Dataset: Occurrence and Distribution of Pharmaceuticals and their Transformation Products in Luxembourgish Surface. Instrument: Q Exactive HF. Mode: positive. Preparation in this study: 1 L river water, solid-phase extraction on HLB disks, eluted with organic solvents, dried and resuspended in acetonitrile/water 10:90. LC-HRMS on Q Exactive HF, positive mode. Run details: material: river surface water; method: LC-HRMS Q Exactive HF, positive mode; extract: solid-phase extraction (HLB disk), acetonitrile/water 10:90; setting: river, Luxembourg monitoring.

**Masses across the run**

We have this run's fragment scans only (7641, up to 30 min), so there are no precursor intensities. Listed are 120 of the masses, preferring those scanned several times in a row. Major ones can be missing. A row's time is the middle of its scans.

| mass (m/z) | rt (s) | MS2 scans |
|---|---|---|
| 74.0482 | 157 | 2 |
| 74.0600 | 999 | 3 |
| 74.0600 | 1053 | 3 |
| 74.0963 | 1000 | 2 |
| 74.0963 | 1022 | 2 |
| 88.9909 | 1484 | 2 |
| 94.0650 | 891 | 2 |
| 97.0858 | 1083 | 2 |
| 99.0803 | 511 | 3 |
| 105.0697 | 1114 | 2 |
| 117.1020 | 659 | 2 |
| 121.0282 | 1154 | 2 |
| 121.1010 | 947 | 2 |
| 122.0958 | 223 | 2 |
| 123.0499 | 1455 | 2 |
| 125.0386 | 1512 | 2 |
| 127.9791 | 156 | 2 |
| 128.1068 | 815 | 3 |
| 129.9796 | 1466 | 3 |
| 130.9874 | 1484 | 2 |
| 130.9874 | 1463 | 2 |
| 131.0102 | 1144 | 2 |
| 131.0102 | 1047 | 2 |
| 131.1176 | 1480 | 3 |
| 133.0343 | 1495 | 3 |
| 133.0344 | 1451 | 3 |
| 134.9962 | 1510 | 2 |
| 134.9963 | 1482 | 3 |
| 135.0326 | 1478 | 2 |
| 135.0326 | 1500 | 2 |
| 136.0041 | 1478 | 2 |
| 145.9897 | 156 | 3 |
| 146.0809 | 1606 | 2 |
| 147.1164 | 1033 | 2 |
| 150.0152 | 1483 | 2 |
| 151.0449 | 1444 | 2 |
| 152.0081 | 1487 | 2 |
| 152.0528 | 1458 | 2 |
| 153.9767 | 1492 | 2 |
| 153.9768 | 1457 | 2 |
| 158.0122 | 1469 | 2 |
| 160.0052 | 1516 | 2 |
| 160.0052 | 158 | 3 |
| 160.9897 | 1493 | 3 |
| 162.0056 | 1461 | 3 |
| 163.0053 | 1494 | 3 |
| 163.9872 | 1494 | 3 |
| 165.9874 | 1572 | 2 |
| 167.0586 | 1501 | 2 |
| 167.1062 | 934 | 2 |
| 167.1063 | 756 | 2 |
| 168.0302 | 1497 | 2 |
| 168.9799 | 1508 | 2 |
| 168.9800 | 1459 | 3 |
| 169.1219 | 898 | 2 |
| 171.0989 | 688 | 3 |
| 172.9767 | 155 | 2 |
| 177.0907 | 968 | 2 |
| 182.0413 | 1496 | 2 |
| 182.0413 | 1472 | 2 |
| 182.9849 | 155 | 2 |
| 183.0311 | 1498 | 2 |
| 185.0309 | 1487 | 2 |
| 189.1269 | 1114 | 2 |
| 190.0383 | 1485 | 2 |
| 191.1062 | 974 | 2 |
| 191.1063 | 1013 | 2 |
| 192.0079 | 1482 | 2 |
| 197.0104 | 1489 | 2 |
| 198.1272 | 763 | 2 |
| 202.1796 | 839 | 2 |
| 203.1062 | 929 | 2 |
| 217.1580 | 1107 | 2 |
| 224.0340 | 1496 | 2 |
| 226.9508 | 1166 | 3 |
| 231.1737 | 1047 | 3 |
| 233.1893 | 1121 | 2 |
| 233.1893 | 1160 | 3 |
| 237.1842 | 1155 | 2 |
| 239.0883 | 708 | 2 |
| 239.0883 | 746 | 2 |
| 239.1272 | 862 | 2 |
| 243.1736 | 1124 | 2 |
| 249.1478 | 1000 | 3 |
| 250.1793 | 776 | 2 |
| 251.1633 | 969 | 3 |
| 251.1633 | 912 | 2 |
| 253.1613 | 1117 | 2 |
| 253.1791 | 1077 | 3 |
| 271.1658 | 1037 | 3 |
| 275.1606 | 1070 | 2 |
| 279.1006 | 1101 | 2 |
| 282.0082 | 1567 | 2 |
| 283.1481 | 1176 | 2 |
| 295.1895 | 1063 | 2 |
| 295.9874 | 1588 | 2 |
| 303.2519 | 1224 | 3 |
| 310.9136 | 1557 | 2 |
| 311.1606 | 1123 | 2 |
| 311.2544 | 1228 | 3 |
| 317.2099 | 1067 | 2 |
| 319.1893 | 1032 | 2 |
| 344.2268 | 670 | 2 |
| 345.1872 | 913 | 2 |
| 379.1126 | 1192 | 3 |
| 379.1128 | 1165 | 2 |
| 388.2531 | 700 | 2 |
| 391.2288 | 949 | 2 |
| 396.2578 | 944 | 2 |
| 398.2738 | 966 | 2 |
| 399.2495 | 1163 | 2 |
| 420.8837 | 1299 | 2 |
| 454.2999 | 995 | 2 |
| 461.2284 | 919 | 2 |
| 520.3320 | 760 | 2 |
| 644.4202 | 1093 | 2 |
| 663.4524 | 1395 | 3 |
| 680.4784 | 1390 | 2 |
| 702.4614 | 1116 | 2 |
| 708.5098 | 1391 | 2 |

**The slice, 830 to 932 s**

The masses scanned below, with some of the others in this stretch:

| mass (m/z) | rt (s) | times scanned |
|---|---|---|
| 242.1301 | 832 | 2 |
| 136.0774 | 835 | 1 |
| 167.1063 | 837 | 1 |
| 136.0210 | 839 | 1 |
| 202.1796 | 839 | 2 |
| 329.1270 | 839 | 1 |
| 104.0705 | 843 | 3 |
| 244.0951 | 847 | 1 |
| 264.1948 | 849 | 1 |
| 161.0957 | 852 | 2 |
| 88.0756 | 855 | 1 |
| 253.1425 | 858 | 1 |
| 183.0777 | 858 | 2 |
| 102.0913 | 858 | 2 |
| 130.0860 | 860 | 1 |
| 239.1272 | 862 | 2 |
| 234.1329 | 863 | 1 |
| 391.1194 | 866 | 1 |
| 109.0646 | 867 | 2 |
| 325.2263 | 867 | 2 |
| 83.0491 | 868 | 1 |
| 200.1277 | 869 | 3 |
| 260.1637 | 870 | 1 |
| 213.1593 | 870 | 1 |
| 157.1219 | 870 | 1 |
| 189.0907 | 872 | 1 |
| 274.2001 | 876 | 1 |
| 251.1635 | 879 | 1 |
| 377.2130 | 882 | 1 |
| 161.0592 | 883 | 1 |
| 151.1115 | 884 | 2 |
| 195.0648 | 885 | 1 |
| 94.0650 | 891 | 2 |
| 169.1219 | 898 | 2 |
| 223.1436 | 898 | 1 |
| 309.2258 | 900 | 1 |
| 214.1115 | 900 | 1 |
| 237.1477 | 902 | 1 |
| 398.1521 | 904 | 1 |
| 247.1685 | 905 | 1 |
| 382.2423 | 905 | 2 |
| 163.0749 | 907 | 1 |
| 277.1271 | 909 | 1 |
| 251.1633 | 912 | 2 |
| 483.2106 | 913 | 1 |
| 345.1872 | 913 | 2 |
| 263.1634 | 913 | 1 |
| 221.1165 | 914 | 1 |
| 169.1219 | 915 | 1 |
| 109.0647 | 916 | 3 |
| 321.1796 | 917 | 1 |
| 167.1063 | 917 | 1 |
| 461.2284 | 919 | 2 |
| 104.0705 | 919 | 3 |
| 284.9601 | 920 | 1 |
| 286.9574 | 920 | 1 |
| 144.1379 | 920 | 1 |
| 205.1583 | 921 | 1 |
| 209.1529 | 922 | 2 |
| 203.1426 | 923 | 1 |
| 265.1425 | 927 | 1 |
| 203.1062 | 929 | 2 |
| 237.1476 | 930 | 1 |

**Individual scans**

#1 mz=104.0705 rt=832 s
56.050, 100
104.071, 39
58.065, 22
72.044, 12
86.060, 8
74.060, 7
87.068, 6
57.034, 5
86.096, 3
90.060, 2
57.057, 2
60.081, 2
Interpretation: Composition C4H10NO2+; not identified further.
Peaks:
56.050 C3H6N+
57.034 C3H5O+
58.065 C3H8N+
72.044 C3H6NO+
74.060 C3H8NO+
86.060 C4H8NO+
104.071 C4H10NO2+ precursor

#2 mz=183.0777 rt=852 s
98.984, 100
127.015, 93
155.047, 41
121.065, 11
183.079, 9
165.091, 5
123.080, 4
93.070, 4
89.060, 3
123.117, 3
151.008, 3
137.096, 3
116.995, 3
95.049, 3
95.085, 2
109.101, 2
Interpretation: C6H15O4P, seen as [M+H]+; assigned to Triethyl phosphate, CCOP(=O)(OCC)OCC.
Peaks:
98.984 H4O4P+
127.015 C2H8O4P+
155.047 C4H12O4P+
183.079 C6H16O4P+ precursor
Ranked candidates for C6H15O4P [M+H]+:
0.96 Triethyl phosphate, CCOP(=O)(OCC)OCC
0.04 not listed

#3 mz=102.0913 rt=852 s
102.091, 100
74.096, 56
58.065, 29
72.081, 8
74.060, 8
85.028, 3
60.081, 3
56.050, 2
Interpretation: Composition C5H12NO+; not identified further.
Peaks:
56.050 C3H6N+
58.065 C3H8N+
60.081 C3H10N+
72.081 C4H10N+
74.060 C3H8NO+
74.096 C4H12N+
102.091 C5H12NO+ precursor

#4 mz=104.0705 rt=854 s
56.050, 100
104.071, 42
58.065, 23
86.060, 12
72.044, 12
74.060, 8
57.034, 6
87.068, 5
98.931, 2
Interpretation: Composition C4H10NO2+; not identified further.
Peaks:
56.050 C3H6N+
57.034 C3H5O+
58.065 C3H8N+
72.044 C3H6NO+
74.060 C3H8NO+
86.060 C4H8NO+
104.071 C4H10NO2+ precursor

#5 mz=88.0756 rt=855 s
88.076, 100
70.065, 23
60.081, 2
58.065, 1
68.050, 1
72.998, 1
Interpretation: Composition C4H10NO+; not identified further.
Peaks:
60.081 C3H10N+
70.065 C4H8N+
88.076 C4H10NO+ precursor

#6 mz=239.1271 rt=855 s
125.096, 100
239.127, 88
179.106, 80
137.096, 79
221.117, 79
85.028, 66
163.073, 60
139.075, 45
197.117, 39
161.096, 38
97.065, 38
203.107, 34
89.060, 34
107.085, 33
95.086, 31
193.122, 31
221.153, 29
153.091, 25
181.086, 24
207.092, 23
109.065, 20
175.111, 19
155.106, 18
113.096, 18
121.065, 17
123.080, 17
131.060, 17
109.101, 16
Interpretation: Likely formula C13H18O4 ([M+H]+, ion C13H19O4+).
Peaks:
85.028 C4H5O2+
89.060 C4H9O2+
95.086 C7H11+
97.065 C6H9O+
107.085 C8H11+
109.065 C7H9O+
109.101 C8H13+
113.096 C7H13O+
121.065 C8H9O+
123.080 C8H11O+
125.096 C8H13O+
137.096 C9H13O+
139.075 C8H11O2+
153.091 C9H13O2+
155.106 C9H15O2+
161.096 C11H13O+
175.111 C12H15O+
179.106 C11H15O2+
181.086 C10H13O3+
193.122 C12H17O2+
197.117 C11H17O3+
203.107 C13H15O2+
221.117 C13H17O3+
239.127 C13H19O4+ precursor

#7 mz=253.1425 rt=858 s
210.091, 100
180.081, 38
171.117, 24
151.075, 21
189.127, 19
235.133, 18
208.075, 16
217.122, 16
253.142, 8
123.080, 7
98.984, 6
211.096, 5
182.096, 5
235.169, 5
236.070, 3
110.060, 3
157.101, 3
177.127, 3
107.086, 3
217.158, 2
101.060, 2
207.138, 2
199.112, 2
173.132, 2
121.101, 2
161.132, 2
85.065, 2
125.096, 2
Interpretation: Likely formula C14H20O4 ([M+H]+, ion C14H21O4+).

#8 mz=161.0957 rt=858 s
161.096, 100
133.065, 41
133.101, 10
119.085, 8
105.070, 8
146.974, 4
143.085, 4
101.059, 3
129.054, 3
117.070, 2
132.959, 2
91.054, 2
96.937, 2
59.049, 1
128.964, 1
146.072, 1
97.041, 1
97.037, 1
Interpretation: Composition C11H13O+; not identified further.
Peaks:
91.054 C7H7+
105.070 C8H9+
117.070 C9H9+
119.085 C9H11+
133.065 C9H9O+
133.101 C10H13+
143.085 C11H11+
161.096 C11H13O+ precursor

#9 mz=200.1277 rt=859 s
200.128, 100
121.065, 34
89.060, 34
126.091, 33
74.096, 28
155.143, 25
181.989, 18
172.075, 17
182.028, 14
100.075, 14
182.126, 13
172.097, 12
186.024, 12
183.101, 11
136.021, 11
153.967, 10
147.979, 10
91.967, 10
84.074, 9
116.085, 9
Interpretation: Composition C10H18NO3+; not identified further.
Peaks:
74.096 C4H12N+
89.060 C4H9O2+
100.075 C5H10NO+
121.065 C8H9O+
126.091 C7H12NO+
172.097 C8H14NO3+
183.101 C10H15O3+
200.128 C10H18NO3+ precursor

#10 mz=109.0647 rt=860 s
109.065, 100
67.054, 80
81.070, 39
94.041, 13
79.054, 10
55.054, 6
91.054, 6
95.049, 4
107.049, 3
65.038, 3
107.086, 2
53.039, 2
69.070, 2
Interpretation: Composition C7H9O+; not identified further.
Peaks:
55.054 C4H7+
67.054 C5H7+
79.054 C6H7+
81.070 C6H9+
91.054 C7H7+
94.041 C6H6O+•
95.049 C6H7O+
109.065 C7H9O+ precursor

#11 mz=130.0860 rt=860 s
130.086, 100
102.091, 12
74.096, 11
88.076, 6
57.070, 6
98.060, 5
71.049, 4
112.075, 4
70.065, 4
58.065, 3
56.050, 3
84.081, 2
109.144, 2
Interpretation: Composition C6H12NO2+; not identified further.
Peaks:
56.050 C3H6N+
57.070 C4H9+
58.065 C3H8N+
70.065 C4H8N+
71.049 C4H7O+
74.096 C4H12N+
84.081 C5H10N+
88.076 C4H10NO+
98.060 C5H8NO+
102.091 C5H12NO+
112.075 C6H10NO+
130.086 C6H12NO2+ precursor

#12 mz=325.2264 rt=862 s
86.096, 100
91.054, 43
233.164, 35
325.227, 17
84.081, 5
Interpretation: C21H29N2O, seen as [M]+; assigned to Denatonium, CC[N+](CC)(CC(=O)Nc1c(C)cccc1C)Cc1ccccc1. Class: Carboxylic acids and derivatives.
Peaks:
84.081 C5H10N+
86.096 C5H12N+
91.054 C7H7+ benzyl/tropylium
233.164 C14H21N2O+
325.227 C21H29N2O+ precursor
Ranked candidates for C21H29N2O [M]+:
0.90 Denatonium, CC[N+](CC)(CC(=O)Nc1c(C)cccc1C)Cc1ccccc1
0.10 not listed

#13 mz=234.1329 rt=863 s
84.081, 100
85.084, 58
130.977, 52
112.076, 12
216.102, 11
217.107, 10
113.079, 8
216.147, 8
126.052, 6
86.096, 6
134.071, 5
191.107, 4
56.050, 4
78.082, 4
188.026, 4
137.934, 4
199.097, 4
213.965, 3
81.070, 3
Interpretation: Tentative composition C10H20NO5+.

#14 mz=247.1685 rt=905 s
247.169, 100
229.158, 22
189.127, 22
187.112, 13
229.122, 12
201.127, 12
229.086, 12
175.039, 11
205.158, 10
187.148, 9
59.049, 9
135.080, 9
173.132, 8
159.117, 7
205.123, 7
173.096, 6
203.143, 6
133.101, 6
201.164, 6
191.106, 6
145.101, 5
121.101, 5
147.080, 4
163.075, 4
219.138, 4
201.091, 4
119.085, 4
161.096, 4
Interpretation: Composition C16H23O2+; not identified further.
Peaks:
59.049 C3H7O+
119.085 C9H11+
121.101 C9H13+
133.101 C10H13+
135.080 C9H11O+
145.101 C11H13+
147.080 C10H11O+
159.117 C12H15+
161.096 C11H13O+
163.075 C10H11O2+
173.096 C12H13O+
173.132 C13H17+
187.112 C13H15O+
187.148 C14H19+
189.127 C13H17O+
191.106 C12H15O2+
201.127 C14H17O+
201.164 C15H21+
203.143 C14H19O+
205.123 C13H17O2+
205.158 C14H21O+
219.138 C14H19O2+
229.158 C16H21O+
247.169 C16H23O2+ precursor

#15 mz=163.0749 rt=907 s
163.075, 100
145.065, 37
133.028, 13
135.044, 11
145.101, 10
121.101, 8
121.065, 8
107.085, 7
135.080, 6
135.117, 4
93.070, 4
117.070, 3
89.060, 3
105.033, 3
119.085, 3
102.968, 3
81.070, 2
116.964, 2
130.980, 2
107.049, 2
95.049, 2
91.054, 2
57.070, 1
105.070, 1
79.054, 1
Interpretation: Composition C10H11O2+; not identified further.
Peaks:
81.070 C6H9+
91.054 C7H7+
93.070 C7H9+
95.049 C6H7O+
105.033 C7H5O+
107.049 C7H7O+
107.085 C8H11+
117.070 C9H9+
119.085 C9H11+
121.065 C8H9O+
133.028 C8H5O2+
135.044 C8H7O2+
135.080 C9H11O+
145.065 C10H9O+
163.075 C10H11O2+ precursor

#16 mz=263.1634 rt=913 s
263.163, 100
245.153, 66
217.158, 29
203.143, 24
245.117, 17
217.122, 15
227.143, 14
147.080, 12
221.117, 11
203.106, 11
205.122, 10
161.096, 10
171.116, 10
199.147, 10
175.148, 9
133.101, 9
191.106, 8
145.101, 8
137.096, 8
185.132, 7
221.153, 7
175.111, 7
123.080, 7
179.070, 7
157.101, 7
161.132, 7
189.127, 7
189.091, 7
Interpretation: Composition C16H23O3+; not identified further.
Peaks:
123.080 C8H11O+
133.101 C10H13+
137.096 C9H13O+
145.101 C11H13+
147.080 C10H11O+
157.101 C12H13+
161.096 C11H13O+
161.132 C12H17+
171.116 C13H15+
175.111 C12H15O+
175.148 C13H19+
179.070 C10H11O3+
185.132 C14H17+
189.091 C12H13O2+
189.127 C13H17O+
191.106 C12H15O2+
199.147 C15H19+
203.106 C13H15O2+
203.143 C14H19O+
205.122 C13H17O2+
217.122 C14H17O2+
217.158 C15H21O+
221.117 C13H17O3+
221.153 C14H21O2+
227.143 C16H19O+
245.153 C16H21O2+
263.163 C16H23O3+ precursor

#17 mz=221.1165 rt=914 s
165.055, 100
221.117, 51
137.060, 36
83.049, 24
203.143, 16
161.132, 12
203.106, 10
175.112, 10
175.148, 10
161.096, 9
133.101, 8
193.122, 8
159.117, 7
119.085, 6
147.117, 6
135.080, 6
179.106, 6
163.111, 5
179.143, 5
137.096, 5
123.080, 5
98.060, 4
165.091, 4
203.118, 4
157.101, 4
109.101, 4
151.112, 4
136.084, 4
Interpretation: Composition C13H17O3+; not identified further.
Peaks:
83.049 C5H7O+
119.085 C9H11+
123.080 C8H11O+
133.101 C10H13+
135.080 C9H11O+
137.060 C8H9O2+
137.096 C9H13O+
147.117 C11H15+
159.117 C12H15+
161.096 C11H13O+
163.111 C11H15O+
165.055 C9H9O3+
175.112 C12H15O+
179.106 C11H15O2+
193.122 C12H17O2+
203.106 C13H15O2+
221.117 C13H17O3+ precursor

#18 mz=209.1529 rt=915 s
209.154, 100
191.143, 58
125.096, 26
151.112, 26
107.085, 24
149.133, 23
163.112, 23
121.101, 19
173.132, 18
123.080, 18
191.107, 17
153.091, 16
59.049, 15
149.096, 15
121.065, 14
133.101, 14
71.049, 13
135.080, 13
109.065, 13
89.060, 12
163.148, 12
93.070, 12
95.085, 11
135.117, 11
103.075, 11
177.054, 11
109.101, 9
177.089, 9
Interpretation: Composition C13H21O2+; not identified further.
Peaks:
59.049 C3H7O+
71.049 C4H7O+
93.070 C7H9+
95.085 C7H11+
103.075 C5H11O2+
107.085 C8H11+
109.065 C7H9O+
109.101 C8H13+
121.065 C8H9O+
121.101 C9H13+
123.080 C8H11O+
125.096 C8H13O+
133.101 C10H13+
135.080 C9H11O+
135.117 C10H15+
149.096 C10H13O+
149.133 C11H17+
151.112 C10H15O+
153.091 C9H13O2+
163.112 C11H15O+
163.148 C12H19+
173.132 C13H17+
191.143 C13H19O+
209.154 C13H21O2+ precursor
Ranked candidates for C13H20O2 [M+H]+:
0.11 CC(=O)C=CC12OC1(C)CCCC2(C)C
0.03 3,3,5-trimethyl-4-[(E)-3-oxobut-1-enyl]cyclohexan-1-one, CC(=O)C=CC1C(C)CC(=O)CC1(C)C
0.86 not listed

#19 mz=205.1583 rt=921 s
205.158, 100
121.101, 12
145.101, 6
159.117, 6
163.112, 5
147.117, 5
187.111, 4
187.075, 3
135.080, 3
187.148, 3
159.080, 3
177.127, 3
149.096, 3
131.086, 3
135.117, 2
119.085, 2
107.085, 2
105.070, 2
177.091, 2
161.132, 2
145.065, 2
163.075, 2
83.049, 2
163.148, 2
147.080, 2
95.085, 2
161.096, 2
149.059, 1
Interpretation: Composition C14H21O+; not identified further.
Peaks:
83.049 C5H7O+
95.085 C7H11+
105.070 C8H9+
107.085 C8H11+
119.085 C9H11+
121.101 C9H13+
131.086 C10H11+
135.080 C9H11O+
135.117 C10H15+
145.101 C11H13+
147.080 C10H11O+
147.117 C11H15+
149.096 C10H13O+
159.117 C12H15+
161.096 C11H13O+
161.132 C12H17+
163.112 C11H15O+
163.148 C12H19+
177.127 C12H17O+
187.148 C14H19+
205.158 C14H21O+ precursor

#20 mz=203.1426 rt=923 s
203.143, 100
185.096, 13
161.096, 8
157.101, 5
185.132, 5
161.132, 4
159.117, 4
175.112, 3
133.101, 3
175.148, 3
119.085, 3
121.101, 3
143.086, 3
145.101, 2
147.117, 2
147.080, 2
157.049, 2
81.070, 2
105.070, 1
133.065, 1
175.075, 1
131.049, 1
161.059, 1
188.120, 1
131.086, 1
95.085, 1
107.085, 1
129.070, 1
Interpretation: Composition C14H19O+; not identified further.
Peaks:
81.070 C6H9+
95.085 C7H11+
105.070 C8H9+
107.085 C8H11+
119.085 C9H11+
121.101 C9H13+
129.070 C10H9+
131.049 C9H7O+
131.086 C10H11+
133.065 C9H9O+
133.101 C10H13+
143.086 C11H11+
145.101 C11H13+
147.080 C10H11O+
147.117 C11H15+
157.101 C12H13+
159.117 C12H15+
161.096 C11H13O+
161.132 C12H17+
175.112 C12H15O+
175.148 C13H19+
185.132 C14H17+
203.143 C14H19O+ precursor

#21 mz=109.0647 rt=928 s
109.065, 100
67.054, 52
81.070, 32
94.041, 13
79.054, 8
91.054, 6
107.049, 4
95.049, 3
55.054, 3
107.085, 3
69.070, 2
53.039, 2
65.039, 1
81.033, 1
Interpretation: Composition C7H9O+; not identified further.
Peaks:
55.054 C4H7+
67.054 C5H7+
79.054 C6H7+
81.070 C6H9+
91.054 C7H7+
94.041 C6H6O+•
95.049 C6H7O+
109.065 C7H9O+ precursor

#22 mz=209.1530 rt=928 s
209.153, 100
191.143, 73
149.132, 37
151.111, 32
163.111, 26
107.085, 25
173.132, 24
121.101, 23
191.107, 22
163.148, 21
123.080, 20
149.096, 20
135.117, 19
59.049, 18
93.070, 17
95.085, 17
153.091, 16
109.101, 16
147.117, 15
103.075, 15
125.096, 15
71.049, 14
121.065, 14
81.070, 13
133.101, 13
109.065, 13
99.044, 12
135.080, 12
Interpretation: Likely formula C13H20O2 ([M+H]+, ion C13H21O2+).
Peaks:
59.049 C3H7O+
71.049 C4H7O+
81.070 C6H9+
93.070 C7H9+
95.085 C7H11+
99.044 C5H7O2+
103.075 C5H11O2+
107.085 C8H11+
109.065 C7H9O+
109.101 C8H13+
121.065 C8H9O+
121.101 C9H13+
123.080 C8H11O+
125.096 C8H13O+
133.101 C10H13+
135.080 C9H11O+
135.117 C10H15+
147.117 C11H15+
149.096 C10H13O+
149.132 C11H17+
151.111 C10H15O+
153.091 C9H13O2+
163.111 C11H15O+
163.148 C12H19+
173.132 C13H17+
191.143 C13H19O+
209.153 C13H21O2+ precursor
Ranked candidates for C13H20O2 [M+H]+:
0.08 CC(=O)C=CC12OC1(C)CCCC2(C)C
0.04 CC1=CC(=O)CC(C)(C)C1=CCC(C)O
0.88 not listed

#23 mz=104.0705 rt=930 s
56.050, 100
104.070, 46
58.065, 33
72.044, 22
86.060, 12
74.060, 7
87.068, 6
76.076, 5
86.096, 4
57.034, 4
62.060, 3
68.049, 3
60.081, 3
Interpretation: Composition C4H10NO2+; not identified further.
Peaks:
56.050 C3H6N+
57.034 C3H5O+
58.065 C3H8N+
72.044 C3H6NO+
74.060 C3H8NO+
76.076 C3H10NO+
86.060 C4H8NO+
104.070 C4H10NO2+ precursor

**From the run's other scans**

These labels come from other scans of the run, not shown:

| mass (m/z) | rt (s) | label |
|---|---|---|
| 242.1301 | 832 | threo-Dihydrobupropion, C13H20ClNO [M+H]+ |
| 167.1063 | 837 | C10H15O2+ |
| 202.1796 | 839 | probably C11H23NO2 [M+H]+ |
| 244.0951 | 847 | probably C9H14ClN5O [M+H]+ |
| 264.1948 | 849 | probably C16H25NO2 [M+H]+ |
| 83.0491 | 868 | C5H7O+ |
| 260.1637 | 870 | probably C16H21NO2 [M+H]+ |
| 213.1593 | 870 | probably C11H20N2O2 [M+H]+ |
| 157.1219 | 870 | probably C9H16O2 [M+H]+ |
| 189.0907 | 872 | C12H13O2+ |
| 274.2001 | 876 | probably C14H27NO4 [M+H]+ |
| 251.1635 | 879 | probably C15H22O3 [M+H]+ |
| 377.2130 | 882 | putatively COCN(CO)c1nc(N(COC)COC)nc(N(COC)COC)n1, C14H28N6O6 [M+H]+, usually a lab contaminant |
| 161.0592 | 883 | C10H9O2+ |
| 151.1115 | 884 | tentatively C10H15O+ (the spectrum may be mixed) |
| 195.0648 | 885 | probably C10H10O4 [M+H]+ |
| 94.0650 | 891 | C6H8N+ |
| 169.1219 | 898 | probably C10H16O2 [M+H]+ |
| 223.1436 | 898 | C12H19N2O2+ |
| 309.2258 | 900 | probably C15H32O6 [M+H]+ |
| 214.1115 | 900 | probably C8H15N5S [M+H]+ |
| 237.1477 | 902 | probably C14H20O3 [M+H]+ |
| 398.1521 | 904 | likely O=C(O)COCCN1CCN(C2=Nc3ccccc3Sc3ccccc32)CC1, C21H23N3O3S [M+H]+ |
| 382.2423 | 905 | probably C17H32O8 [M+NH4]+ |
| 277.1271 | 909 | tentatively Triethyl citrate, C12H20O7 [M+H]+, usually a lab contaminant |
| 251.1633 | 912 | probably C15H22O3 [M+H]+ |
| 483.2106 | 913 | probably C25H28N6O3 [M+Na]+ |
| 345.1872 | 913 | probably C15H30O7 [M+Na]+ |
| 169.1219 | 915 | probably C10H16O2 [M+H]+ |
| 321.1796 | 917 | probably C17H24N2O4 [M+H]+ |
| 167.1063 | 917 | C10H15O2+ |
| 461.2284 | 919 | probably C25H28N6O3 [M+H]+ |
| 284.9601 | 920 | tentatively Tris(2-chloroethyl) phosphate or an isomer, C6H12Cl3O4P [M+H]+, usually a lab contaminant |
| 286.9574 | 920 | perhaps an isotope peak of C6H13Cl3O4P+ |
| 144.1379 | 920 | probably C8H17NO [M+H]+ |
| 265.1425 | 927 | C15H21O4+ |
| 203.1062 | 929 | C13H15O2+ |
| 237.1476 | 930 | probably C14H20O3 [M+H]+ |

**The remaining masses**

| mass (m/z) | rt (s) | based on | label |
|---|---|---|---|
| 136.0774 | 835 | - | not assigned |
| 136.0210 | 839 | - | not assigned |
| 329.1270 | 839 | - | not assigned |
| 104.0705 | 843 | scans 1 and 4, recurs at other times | C4H10NO2+ (perhaps background, or a peak's tail) |
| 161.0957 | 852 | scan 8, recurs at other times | C11H13O+ (perhaps background, or a peak's tail) |
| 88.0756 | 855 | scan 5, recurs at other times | C4H10NO+ (perhaps background, or a peak's tail) |
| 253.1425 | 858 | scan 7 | probably C14H20O4 [M+H]+ |
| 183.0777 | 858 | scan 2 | Triethyl phosphate, C6H15O4P [M+H]+, usually a lab contaminant |
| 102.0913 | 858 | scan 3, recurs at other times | C5H12NO+ (perhaps background, or a peak's tail) |
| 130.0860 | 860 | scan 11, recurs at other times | C6H12NO2+ (perhaps background, or a peak's tail) |
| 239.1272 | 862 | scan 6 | probably C13H18O4 [M+H]+ |
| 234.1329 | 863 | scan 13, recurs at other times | tentatively C10H20NO5+ (perhaps background, or a peak's tail) |
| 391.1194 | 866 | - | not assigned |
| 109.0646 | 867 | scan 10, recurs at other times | C7H9O+ (perhaps background, or a peak's tail) |
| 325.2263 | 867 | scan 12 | Denatonium, C21H29N2O [M]+, usually a lab contaminant |
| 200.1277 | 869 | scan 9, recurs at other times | C10H18NO3+ (perhaps background, or a peak's tail) |
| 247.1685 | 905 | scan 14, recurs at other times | C16H23O2+ (perhaps background, or a peak's tail) |
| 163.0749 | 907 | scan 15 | C10H11O2+ |
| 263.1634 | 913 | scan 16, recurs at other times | C16H23O3+ (perhaps background, or a peak's tail) |
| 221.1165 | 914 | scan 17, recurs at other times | C13H17O3+ (perhaps background, or a peak's tail) |
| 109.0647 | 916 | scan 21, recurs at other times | C7H9O+ (perhaps background, or a peak's tail) |
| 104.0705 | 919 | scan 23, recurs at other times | C4H10NO2+ (perhaps background, or a peak's tail) |
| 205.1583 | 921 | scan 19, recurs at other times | C14H21O+ (perhaps background, or a peak's tail) |
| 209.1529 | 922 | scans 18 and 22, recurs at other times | probably C13H20O2 [M+H]+ (perhaps background, or a peak's tail) |
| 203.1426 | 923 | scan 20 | C14H19O+ |